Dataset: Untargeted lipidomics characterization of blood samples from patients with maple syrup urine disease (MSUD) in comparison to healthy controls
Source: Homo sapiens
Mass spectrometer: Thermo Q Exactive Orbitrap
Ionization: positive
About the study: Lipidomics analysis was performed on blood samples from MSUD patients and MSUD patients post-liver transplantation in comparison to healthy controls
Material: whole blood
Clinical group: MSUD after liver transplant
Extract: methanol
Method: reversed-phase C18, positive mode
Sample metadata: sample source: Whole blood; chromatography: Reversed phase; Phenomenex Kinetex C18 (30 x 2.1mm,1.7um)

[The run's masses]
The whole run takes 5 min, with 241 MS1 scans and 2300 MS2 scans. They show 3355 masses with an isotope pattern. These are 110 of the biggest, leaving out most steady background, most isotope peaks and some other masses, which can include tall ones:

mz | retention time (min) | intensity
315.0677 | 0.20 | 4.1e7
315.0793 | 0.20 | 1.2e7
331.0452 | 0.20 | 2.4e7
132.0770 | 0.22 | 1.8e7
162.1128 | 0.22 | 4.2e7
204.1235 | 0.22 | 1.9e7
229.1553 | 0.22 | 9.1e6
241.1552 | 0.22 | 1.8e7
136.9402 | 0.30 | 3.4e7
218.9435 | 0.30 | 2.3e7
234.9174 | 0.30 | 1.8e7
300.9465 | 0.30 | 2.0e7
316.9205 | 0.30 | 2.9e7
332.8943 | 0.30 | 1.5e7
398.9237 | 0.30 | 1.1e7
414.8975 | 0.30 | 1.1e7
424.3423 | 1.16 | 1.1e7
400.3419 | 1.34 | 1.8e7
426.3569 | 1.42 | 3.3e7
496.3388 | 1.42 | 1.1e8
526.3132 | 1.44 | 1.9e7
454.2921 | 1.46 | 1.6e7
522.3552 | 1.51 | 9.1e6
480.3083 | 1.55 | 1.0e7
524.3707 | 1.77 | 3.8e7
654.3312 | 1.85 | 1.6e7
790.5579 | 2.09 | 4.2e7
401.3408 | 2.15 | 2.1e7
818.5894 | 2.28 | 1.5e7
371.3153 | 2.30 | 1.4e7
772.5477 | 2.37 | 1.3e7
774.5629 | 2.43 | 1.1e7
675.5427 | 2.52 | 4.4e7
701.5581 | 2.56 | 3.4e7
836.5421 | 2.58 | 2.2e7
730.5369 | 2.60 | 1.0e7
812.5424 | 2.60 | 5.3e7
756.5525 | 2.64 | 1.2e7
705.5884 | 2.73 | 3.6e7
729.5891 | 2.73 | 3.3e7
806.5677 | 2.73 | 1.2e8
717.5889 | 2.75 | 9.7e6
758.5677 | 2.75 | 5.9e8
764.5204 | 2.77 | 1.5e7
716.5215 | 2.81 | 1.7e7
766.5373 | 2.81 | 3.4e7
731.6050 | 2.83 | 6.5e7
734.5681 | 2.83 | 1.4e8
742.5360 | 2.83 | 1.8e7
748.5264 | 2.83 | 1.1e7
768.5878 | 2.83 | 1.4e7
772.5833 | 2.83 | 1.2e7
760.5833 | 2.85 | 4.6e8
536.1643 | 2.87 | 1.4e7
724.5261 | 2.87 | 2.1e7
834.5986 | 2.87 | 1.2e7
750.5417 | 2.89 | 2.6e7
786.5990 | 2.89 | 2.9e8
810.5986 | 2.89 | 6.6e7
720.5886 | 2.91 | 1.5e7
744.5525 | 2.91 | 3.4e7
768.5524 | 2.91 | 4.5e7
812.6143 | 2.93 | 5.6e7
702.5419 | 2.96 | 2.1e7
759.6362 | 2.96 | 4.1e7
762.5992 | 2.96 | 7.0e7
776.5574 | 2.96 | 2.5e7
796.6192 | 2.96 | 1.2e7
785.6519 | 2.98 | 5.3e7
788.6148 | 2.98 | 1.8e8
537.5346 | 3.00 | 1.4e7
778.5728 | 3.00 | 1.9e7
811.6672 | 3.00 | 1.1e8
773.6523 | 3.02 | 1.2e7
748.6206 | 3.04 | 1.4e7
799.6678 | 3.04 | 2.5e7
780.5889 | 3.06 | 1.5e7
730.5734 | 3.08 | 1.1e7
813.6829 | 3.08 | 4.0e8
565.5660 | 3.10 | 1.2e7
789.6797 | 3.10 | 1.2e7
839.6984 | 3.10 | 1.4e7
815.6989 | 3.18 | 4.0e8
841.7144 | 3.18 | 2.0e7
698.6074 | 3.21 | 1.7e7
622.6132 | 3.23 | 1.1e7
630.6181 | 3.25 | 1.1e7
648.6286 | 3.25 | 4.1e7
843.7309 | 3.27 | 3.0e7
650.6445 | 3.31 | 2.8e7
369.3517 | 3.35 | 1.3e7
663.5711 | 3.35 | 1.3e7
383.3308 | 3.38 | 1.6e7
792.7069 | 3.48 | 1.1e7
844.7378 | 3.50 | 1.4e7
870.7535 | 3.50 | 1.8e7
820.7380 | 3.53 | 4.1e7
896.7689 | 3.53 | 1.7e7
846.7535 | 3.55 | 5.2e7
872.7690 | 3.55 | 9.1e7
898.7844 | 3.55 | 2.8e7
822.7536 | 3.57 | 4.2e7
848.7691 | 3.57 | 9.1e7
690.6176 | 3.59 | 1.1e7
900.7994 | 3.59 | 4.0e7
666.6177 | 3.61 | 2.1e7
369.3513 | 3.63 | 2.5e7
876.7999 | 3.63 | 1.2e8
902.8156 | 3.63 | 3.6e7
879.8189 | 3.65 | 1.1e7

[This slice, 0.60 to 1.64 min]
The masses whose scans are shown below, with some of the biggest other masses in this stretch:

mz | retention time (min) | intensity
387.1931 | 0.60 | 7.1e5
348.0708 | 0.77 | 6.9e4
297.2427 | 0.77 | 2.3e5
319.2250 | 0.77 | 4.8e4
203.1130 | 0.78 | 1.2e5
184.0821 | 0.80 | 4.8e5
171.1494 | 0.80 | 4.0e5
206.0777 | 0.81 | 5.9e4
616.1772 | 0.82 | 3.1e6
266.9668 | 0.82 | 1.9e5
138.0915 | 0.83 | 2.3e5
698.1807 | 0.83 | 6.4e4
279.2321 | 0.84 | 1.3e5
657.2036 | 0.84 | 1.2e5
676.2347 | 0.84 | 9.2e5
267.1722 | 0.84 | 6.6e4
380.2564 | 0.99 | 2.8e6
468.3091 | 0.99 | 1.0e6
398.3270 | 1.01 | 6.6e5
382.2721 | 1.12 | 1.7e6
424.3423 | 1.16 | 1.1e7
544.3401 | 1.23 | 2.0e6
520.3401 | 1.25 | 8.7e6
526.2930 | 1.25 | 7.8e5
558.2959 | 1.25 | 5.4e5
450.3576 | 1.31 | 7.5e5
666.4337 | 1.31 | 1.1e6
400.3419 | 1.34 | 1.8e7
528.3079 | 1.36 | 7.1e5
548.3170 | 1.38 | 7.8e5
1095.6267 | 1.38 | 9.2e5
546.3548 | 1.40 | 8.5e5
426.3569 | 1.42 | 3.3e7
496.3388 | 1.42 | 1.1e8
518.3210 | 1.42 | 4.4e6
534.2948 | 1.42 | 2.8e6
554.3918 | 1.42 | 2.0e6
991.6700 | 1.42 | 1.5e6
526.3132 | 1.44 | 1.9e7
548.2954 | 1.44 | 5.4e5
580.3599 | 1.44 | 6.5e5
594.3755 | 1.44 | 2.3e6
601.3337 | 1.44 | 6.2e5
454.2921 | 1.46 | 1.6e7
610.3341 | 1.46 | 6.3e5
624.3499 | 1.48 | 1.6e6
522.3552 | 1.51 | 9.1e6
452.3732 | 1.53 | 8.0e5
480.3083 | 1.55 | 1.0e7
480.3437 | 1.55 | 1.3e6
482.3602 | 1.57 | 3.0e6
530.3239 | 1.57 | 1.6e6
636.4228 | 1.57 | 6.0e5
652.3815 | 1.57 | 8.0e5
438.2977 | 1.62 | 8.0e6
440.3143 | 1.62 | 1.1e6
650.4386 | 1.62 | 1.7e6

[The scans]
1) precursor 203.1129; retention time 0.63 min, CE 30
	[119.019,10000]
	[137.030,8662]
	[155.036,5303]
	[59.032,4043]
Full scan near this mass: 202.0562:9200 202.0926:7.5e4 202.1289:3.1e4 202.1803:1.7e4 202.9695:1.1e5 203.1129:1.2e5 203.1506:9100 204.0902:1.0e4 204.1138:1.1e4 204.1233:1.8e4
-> Likely magnesium adduct ion: MgC8H19O4+. This scan alone may not settle the call. Confidence 0.78. The spectrum may be mixed.

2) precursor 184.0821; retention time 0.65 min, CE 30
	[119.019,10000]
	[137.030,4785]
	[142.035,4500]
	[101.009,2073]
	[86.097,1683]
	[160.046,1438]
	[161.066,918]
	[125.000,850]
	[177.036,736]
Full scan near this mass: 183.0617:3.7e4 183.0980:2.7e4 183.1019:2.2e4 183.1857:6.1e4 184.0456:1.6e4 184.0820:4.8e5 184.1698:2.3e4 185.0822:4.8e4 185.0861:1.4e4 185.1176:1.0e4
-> Likely magnesium adduct ion: MgC7H14NO3+. Confidence 0.67.

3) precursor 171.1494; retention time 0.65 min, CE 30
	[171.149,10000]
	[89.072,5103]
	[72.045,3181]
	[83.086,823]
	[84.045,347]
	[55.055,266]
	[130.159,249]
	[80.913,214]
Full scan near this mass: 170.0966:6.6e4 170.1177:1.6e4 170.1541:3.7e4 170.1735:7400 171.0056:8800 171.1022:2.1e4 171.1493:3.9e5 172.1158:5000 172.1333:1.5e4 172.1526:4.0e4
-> Likely formula C9H18N2O ([M+H]+, ion C9H19N2O+). Confidence 0.90.
Structure candidates for C9H18N2O [M+H]+, most likely first: 3-Cyclohexyl-1,1-dimethylurea, CN(C)C(=O)NC1CCCCC1 28%; something else 72%
Peaks: 55.055: C4H7+; 72.045: C3H6NO+; 83.086: C6H11+; 84.045: C4H6NO+; 89.072: C3H9N2O+; 171.149: C9H19N2O+ precursor

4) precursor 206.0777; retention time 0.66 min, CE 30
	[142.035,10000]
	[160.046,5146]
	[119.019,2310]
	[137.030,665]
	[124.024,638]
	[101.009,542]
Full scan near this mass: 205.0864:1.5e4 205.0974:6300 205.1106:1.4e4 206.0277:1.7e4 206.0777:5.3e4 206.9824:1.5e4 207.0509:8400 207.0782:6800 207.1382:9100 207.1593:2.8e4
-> Likely magnesium adduct ion: MgC8H12N3O2+. Confidence 0.63.

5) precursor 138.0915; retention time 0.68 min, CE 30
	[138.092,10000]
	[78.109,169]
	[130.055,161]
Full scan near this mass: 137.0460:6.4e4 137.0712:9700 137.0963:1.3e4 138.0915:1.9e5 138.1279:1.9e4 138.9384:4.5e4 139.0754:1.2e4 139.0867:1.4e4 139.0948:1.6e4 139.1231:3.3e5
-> Tentative composition C8H12NO+. This scan alone may not settle the call.

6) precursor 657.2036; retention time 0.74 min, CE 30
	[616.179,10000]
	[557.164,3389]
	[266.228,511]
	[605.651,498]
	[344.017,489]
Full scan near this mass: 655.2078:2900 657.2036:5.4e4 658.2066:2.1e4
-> Candidate ion formulas, none certain: C37H32F3N2O4S+, score 0.38.

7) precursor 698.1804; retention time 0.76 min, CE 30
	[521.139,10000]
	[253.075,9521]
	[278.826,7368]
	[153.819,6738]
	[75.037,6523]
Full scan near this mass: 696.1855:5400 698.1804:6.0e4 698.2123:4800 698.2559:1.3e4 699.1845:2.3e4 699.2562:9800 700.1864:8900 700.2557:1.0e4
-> Tentative composition C34H37NO11PS+. Confidence 0.51.

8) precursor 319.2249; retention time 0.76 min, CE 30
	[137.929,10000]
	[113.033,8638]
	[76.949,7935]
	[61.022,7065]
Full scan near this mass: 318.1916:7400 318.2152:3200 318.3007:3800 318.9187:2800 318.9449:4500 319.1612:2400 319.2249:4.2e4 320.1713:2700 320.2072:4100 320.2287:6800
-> The ion is C18H32NaO3+. This ion alone may not settle the call. Much of the strong signal is not assigned to this ion.

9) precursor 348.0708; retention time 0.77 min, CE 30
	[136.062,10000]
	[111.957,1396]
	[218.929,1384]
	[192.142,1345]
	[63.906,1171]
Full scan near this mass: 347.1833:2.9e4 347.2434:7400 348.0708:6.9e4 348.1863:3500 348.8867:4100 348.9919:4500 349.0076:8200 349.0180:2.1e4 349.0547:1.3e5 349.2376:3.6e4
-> Tentative composition C10H15N5O7P+. Confidence 0.51.
Structure candidates for C10H14N5O7P [M+H]+, most likely first: 2'-Adenylic acid, Nc1ncnc2c1ncn2C1OC(CO)C(O)C1OP(=O)(O)O 26%; something else 74%

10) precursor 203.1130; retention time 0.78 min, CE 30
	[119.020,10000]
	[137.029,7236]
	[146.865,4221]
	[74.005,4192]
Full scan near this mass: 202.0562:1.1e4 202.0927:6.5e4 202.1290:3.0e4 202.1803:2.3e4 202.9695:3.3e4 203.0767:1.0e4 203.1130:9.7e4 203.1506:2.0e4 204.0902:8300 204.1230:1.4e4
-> Likely magnesium adduct ion: MgC8H19O4+. This scan alone may not settle the call. Confidence 0.78. The spectrum may be mixed.

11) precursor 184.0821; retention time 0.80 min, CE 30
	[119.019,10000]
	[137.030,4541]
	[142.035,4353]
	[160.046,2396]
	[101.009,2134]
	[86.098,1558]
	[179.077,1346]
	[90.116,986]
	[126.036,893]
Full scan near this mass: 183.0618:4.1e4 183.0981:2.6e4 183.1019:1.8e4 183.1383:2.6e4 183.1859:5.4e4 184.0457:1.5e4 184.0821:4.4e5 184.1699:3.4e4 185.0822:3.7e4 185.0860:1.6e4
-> Likely magnesium adduct ion: MgC7H14NO3+. Confidence 0.67.

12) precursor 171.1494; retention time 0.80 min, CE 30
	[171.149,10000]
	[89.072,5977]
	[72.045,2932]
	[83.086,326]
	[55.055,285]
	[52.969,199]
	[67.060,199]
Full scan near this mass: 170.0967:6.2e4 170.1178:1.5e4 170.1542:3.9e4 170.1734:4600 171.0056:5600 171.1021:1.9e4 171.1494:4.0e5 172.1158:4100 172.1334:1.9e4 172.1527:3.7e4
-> Likely formula C9H18N2O ([M+H]+, ion C9H19N2O+). Confidence 0.90.
Structure candidates for C9H18N2O [M+H]+, most likely first: 3-Cyclohexyl-1,1-dimethylurea, CN(C)C(=O)NC1CCCCC1 28%; something else 72%
Peaks: 55.055: C4H7+; 72.045: C3H6NO+; 83.086: C6H11+; 89.072: C3H9N2O+; 171.149: C9H19N2O+ precursor

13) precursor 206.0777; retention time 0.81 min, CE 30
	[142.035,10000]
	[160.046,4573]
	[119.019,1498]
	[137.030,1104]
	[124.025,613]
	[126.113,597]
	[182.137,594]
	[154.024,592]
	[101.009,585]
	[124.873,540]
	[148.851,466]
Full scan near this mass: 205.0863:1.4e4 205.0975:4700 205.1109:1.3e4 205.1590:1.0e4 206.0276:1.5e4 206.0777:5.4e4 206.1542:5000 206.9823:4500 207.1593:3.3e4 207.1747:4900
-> Likely magnesium adduct ion: MgC8H12N3O2+. Confidence 0.63.

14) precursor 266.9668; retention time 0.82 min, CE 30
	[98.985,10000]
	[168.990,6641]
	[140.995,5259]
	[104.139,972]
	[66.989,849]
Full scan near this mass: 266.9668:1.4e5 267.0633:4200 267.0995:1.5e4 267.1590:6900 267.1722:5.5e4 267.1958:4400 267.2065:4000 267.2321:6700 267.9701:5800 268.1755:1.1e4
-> Likely 2,3-Bisphosphoglyceric acid, O=C(O)C(COP(=O)(O)O)OP(=O)(O)O or a close isomer (C3H8O10P2, [M+H]+). Confidence 0.70.
Structure candidates for C3H8O10P2 [M+H]+, most likely first: 2,3-Bisphosphoglyceric acid, O=C(O)C(COP(=O)(O)O)OP(=O)(O)O 31%; 1,3-Bisphosphoglyceric acid, O=C(OP(=O)(O)O)C(O)COP(=O)(O)O 21%; something else 48%
Peaks: 98.985: H4O4P+; 140.995: C2H6O5P+; 168.990: C3H6O6P+

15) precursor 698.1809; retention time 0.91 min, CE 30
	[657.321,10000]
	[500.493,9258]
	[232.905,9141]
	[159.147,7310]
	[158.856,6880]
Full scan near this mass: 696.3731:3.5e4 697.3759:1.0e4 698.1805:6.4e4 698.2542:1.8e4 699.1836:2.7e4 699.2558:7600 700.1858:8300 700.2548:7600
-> Tentative composition C32H37BrN5O8+. Much of the strong signal is not assigned to this ion.

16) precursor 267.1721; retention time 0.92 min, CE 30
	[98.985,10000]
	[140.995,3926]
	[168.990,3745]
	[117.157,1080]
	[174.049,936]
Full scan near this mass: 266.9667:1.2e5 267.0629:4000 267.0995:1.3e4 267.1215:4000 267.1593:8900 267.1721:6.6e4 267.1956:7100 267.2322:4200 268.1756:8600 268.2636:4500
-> Tentatively Tributyl phosphate, CCCCOP(=O)(OCCCC)OCCCC or a related isomer (C12H27O4P, [M+H]+). Confidence 0.56. Class: Organic phosphoric acids and derivatives. The spectrum may be mixed.
Structure candidates for C12H27O4P [M+H]+, most likely first: Tributyl phosphate, CCCCOP(=O)(OCCCC)OCCCC 32%; Triisobutyl phosphate, CC(C)COP(=O)(OCC(C)C)OCC(C)C 4%; something else 64%
Peaks: 98.985: H4O4P+

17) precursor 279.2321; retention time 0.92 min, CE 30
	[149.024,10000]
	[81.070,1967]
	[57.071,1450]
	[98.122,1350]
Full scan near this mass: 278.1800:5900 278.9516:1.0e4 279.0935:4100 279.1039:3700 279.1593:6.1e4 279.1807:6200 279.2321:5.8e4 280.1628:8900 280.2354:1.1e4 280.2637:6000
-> The ion is C18H31O2+. This scan alone may not settle the call. Much of the strong signal is not assigned to this ion. The spectrum may be mixed.

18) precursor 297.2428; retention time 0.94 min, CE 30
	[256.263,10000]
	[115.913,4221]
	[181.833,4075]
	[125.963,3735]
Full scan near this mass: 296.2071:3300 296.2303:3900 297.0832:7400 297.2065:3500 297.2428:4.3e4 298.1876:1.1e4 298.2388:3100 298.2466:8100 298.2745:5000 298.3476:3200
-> Tentative composition C18H33O3+. This scan alone may not settle the call. Much of the strong signal is not assigned to this ion.

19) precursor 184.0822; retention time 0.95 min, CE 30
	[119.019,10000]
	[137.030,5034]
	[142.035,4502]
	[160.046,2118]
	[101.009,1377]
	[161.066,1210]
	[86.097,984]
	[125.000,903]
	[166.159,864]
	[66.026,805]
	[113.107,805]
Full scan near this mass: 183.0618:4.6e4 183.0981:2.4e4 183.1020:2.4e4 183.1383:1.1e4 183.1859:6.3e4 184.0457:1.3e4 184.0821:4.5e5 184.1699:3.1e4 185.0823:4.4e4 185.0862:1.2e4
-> Likely magnesium adduct ion: MgC7H14NO3+. Confidence 0.67.

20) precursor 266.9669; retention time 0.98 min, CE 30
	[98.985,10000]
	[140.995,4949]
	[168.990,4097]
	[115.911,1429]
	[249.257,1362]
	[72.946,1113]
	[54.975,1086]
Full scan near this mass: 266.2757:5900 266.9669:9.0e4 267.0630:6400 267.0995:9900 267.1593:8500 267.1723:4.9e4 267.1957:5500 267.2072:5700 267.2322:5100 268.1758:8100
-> Tentatively 2,3-Bisphosphoglyceric acid, O=C(O)C(COP(=O)(O)O)OP(=O)(O)O (C3H8O10P2, [M+H]+). This scan alone may not settle the call. Confidence 0.53. The spectrum may be mixed.
Structure candidates for C3H8O10P2 [M+H]+, most likely first: 2,3-Bisphosphoglyceric acid, O=C(O)C(COP(=O)(O)O)OP(=O)(O)O 53%; 1,3-Bisphosphoglyceric acid, O=C(OP(=O)(O)O)C(O)COP(=O)(O)O 15%; something else 32%
Peaks: 98.985: H4O4P+; 140.995: C2H6O5P+; 168.990: C3H6O6P+

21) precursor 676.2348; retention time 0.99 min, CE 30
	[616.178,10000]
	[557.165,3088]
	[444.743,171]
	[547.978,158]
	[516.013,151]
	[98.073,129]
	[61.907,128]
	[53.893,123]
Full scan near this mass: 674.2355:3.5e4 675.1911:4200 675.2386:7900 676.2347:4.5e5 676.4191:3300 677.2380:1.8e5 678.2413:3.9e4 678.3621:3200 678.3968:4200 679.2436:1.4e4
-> Candidate ion formulas, none certain: C43H34NO7+, score 0.14; C31H38N3O14+, score 0.13.

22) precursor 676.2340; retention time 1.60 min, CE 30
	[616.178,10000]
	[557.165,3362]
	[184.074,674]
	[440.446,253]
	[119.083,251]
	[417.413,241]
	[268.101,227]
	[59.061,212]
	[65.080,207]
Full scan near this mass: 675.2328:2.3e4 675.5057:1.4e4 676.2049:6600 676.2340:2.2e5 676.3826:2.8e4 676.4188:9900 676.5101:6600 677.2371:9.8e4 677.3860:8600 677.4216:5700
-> Candidate ion formulas, none certain: C31H38N3O14+, score 0.17.

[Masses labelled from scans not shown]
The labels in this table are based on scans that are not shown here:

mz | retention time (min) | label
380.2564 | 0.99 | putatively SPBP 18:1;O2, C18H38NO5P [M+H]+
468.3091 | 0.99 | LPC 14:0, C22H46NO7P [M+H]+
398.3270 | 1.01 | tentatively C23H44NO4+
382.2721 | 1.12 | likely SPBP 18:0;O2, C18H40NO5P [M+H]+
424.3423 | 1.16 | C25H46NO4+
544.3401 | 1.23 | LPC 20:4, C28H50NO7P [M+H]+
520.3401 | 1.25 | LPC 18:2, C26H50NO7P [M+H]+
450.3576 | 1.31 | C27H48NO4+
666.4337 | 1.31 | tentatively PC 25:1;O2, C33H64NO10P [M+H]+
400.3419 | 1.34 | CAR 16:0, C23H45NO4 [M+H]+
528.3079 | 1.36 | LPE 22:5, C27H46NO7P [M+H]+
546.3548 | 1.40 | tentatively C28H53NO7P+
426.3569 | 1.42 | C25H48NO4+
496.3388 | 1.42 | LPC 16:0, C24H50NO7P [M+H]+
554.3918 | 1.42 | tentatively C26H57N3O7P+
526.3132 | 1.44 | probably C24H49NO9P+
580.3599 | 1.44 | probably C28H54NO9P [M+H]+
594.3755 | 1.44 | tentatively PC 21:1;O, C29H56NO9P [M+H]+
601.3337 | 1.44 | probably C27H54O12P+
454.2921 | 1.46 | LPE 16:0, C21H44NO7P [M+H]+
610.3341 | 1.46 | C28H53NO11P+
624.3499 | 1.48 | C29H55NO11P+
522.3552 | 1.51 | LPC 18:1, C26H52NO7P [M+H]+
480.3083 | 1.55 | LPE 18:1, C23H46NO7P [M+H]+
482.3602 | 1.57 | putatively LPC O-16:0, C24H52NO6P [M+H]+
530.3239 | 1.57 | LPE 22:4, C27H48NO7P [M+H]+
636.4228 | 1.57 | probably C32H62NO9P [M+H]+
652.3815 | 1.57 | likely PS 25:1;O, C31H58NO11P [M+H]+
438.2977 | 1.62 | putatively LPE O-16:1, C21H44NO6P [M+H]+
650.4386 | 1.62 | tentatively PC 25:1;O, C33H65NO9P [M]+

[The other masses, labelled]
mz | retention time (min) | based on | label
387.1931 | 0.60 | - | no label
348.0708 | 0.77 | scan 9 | tentatively C10H15N5O7P+
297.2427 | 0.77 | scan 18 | tentatively C18H33O3+ (the spectrum may be mixed)
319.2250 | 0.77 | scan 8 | probably C18H32NaO3+ (the spectrum may be mixed)
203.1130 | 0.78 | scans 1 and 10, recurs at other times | probably a magnesium adduct ion (perhaps background, or a peak's tail)
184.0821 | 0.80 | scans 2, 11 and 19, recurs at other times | probably a magnesium adduct ion (perhaps background, or a peak's tail)
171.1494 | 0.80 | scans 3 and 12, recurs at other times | probably C9H18N2O [M+H]+ (perhaps background, or a peak's tail)
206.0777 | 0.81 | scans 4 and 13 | probably a magnesium adduct ion
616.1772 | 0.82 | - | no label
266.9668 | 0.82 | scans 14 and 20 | likely 2,3-Bisphosphoglyceric acid or an isomer, C3H8O10P2 [M+H]+
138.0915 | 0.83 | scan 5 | tentatively C8H12NO+
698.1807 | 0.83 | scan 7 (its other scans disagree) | tentatively C34H37NO11PS+
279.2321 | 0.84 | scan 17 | probably C18H31O2+ (the spectrum may be mixed)
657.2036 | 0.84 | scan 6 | no label
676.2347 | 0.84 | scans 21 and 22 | no label
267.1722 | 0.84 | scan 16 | tentatively Tributyl phosphate or an isomer, C12H27O4P [M+H]+ (the spectrum may be mixed), usually a lab contaminant
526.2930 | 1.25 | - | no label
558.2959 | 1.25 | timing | probably [M+K]+ of the molecule that gives 520.3401 (LPC 18:2)
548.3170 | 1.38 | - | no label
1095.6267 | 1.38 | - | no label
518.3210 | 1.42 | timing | probably [M+Na]+ of the molecule that gives 496.3388 (LPC 16:0)
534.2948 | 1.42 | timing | probably [M+K]+ of the molecule that gives 496.3388 (LPC 16:0)
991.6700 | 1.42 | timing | probably [2M+H]+ of the molecule that gives 496.3388 (LPC 16:0)
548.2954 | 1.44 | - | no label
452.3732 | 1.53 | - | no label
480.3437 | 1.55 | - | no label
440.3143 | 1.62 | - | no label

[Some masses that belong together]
- At 1.25 min, 2 masses probably come from one molecule, LPC 18:2 (C26H50NO7P): 520.3401 [M+H]+ and 558.2959 [M+K]+.
- At 1.42 min, 4 masses probably come from one molecule, LPC 16:0 (C24H50NO7P): 496.3388 [M+H]+, 518.3210 [M+Na]+, 534.2948 [M+K]+ and 991.6700 [2M+H]+.